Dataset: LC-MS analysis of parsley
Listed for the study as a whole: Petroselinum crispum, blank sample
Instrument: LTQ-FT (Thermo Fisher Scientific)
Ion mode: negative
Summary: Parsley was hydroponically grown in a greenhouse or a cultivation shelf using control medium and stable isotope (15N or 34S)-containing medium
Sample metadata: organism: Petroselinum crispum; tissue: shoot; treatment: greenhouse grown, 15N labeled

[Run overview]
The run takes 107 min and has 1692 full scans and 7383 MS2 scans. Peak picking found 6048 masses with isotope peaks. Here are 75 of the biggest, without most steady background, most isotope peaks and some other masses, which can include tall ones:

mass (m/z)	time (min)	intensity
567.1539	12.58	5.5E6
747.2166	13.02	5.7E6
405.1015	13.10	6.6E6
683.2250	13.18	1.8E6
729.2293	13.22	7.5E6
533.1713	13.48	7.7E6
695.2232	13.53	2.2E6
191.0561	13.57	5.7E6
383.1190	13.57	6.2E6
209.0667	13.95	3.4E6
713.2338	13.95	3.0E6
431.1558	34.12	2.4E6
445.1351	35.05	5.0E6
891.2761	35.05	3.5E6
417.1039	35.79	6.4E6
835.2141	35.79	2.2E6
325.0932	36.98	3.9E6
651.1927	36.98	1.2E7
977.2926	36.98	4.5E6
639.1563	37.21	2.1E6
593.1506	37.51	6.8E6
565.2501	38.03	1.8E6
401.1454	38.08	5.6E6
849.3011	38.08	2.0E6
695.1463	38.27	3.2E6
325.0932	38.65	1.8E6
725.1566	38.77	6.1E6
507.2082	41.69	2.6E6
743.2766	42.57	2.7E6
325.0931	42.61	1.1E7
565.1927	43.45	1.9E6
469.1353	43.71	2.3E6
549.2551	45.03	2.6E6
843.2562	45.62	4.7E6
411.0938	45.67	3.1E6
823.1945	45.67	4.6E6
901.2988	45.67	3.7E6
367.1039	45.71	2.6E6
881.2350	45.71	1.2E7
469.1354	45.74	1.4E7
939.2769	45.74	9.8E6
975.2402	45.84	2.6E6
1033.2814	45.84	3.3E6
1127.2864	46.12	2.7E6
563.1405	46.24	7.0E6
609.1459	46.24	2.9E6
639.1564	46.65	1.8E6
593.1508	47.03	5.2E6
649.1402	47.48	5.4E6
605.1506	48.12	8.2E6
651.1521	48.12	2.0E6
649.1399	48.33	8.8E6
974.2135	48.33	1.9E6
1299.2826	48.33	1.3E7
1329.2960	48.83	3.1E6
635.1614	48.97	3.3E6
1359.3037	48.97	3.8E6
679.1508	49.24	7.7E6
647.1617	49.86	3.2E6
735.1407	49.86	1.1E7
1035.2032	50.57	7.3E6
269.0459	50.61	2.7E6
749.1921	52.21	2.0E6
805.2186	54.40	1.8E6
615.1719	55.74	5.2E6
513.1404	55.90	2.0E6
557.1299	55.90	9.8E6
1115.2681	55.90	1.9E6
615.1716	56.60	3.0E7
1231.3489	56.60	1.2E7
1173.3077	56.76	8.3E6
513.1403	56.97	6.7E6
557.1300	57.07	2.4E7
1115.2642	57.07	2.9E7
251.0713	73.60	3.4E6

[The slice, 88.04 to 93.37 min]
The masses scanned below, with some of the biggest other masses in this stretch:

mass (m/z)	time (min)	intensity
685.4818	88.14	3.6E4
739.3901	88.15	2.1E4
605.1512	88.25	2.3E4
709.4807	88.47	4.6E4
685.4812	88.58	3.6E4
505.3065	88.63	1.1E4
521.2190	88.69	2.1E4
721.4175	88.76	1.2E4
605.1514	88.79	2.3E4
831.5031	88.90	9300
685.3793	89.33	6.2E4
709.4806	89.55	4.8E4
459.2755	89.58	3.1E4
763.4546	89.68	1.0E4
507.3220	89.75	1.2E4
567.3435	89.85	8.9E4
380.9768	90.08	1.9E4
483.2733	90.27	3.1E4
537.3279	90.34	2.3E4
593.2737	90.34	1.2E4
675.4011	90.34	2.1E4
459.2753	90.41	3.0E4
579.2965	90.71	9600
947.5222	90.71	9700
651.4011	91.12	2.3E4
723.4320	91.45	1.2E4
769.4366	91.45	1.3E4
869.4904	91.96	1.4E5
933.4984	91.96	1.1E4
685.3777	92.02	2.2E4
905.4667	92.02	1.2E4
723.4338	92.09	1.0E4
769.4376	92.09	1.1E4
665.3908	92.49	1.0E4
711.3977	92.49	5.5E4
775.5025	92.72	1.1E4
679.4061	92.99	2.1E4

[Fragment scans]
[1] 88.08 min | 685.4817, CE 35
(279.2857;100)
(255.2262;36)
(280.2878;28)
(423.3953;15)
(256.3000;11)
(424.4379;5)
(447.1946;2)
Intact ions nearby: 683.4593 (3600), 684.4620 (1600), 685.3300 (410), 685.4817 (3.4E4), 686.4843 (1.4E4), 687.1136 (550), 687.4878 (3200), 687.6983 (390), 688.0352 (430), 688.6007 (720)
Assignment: Ion formula probably C38H70O8P-. This scan alone may not settle the call. Much of the strong signal is not assigned to this ion.

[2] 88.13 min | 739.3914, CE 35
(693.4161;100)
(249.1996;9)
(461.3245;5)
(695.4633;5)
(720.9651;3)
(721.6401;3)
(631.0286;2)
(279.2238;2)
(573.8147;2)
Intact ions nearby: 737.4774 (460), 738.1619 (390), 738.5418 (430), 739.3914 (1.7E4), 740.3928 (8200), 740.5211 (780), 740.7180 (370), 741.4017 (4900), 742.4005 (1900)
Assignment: Tentative formulas, best first: C46H54F3N2OS- 0.24.

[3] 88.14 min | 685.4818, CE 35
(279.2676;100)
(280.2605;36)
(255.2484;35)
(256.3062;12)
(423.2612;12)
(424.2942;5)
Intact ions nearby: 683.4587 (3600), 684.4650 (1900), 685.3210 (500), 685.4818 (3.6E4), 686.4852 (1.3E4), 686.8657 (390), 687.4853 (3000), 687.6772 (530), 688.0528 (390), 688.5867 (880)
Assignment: Ion formula probably C38H70O8P-. This scan alone may not settle the call.

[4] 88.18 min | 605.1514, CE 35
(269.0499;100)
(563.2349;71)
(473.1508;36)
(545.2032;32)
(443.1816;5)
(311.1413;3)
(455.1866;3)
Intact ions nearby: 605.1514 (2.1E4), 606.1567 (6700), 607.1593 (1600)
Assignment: Ion formula C28H29O15-; adduct and structure open. This scan alone may not settle the call. Much of the strong signal is not assigned to this ion.

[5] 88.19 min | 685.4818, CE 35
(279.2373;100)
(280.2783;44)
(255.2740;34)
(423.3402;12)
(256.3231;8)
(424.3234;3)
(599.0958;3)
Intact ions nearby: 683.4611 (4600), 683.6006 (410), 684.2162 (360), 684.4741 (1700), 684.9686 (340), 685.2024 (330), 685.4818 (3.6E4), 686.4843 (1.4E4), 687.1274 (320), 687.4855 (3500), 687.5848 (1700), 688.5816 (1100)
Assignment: Ion formula probably C38H70O8P-. Much of the strong signal is not assigned to this ion.

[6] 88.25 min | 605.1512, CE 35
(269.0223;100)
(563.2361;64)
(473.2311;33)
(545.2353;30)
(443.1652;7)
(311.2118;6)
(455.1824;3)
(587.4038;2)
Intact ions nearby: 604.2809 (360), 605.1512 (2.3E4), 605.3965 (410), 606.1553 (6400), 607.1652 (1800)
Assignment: Ion formula probably C28H29O15-. This scan alone may not settle the call. Much of the strong signal is not assigned to this ion.

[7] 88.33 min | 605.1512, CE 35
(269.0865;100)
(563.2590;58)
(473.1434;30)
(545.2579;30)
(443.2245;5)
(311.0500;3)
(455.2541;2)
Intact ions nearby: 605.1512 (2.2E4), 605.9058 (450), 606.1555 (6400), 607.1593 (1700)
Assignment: Ion formula probably C28H29O15-. This scan alone may not settle the call.

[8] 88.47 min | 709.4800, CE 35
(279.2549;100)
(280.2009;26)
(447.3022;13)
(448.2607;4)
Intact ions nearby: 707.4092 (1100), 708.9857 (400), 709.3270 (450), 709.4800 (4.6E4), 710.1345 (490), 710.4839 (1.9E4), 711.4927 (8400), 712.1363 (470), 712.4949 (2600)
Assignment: Tentative formulas, best first: C34H71N4O7P2- 0.18.

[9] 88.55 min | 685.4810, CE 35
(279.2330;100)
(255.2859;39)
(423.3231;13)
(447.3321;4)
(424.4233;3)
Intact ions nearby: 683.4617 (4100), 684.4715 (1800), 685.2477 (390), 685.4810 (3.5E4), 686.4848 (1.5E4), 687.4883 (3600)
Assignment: Likely formula C38H71O8P ([M-H]-, ion C38H70O8P-).
Annotated peaks: 279.2330 C18H31O2-; 423.3231 C22H48O5P-

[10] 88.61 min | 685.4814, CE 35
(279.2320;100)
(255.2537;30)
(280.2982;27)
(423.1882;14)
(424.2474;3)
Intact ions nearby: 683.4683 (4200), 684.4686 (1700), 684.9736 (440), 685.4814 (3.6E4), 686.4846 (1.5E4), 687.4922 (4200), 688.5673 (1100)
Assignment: Ion formula probably C38H70O8P-.
Annotated peaks: 279.2320 C18H31O2-

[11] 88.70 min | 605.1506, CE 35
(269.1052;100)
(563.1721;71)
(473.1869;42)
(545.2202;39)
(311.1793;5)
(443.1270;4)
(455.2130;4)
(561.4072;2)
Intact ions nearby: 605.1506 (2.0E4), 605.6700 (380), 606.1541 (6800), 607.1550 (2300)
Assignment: Ion formula probably C28H29O15-. This scan alone may not settle the call. Much of the strong signal is not assigned to this ion.

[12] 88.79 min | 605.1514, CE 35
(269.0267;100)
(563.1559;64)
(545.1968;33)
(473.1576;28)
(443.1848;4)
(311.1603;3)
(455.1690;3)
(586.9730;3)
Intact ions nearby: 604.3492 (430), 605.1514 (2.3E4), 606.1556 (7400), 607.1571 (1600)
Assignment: Ion formula probably C28H29O15-. This scan alone may not settle the call. Much of the strong signal is not assigned to this ion.

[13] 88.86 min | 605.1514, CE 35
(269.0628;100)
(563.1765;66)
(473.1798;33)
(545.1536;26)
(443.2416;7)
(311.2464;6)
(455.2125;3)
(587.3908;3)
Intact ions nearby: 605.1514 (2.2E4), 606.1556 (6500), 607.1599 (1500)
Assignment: Ion formula C28H29O15-; adduct and structure open.

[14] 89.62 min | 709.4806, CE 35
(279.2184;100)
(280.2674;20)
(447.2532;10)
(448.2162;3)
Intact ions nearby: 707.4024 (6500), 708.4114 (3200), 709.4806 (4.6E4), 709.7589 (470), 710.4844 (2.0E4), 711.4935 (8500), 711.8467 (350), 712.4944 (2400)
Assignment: Ion formula probably C40H70O8P-.
Annotated peaks: 279.2184 C14H31O5-; 447.2532 C22H40O7P-

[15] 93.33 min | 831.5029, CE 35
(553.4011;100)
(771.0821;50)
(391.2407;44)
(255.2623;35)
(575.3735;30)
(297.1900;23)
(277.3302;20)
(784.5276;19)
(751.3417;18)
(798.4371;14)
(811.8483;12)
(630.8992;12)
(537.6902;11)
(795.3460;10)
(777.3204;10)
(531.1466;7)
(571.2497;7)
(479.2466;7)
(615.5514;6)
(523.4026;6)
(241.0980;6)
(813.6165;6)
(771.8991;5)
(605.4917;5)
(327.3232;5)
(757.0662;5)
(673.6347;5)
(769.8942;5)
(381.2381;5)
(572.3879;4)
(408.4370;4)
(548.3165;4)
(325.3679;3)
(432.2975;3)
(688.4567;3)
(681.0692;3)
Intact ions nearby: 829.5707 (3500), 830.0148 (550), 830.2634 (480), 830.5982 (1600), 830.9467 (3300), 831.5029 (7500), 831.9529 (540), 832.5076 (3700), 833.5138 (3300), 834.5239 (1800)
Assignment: Ion formula probably C43H76O13P-.

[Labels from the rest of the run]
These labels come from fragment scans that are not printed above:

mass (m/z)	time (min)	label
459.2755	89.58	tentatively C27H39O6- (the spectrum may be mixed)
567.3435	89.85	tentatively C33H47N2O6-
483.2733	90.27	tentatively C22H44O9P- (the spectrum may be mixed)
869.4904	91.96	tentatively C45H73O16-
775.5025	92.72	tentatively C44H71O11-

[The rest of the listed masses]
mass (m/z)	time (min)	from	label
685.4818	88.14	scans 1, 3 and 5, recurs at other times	tentatively C38H70O8P- (the spectrum may be mixed) (perhaps background, or a peak's tail)
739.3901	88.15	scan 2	unknown
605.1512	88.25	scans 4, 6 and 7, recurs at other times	probably C28H29O15- (the spectrum may be mixed) (perhaps background, or a peak's tail)
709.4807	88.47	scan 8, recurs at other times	unknown (perhaps background, or a peak's tail)
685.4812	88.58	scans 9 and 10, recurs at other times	probably C38H71O8P [M-H]- (perhaps background, or a peak's tail)
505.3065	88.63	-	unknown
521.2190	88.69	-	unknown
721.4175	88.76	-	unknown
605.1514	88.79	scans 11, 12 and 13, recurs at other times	tentatively C28H29O15- (the spectrum may be mixed) (perhaps background, or a peak's tail)
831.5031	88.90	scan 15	tentatively C43H76O13P-
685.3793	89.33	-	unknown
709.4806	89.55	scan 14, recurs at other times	tentatively C40H70O8P- (perhaps background, or a peak's tail)
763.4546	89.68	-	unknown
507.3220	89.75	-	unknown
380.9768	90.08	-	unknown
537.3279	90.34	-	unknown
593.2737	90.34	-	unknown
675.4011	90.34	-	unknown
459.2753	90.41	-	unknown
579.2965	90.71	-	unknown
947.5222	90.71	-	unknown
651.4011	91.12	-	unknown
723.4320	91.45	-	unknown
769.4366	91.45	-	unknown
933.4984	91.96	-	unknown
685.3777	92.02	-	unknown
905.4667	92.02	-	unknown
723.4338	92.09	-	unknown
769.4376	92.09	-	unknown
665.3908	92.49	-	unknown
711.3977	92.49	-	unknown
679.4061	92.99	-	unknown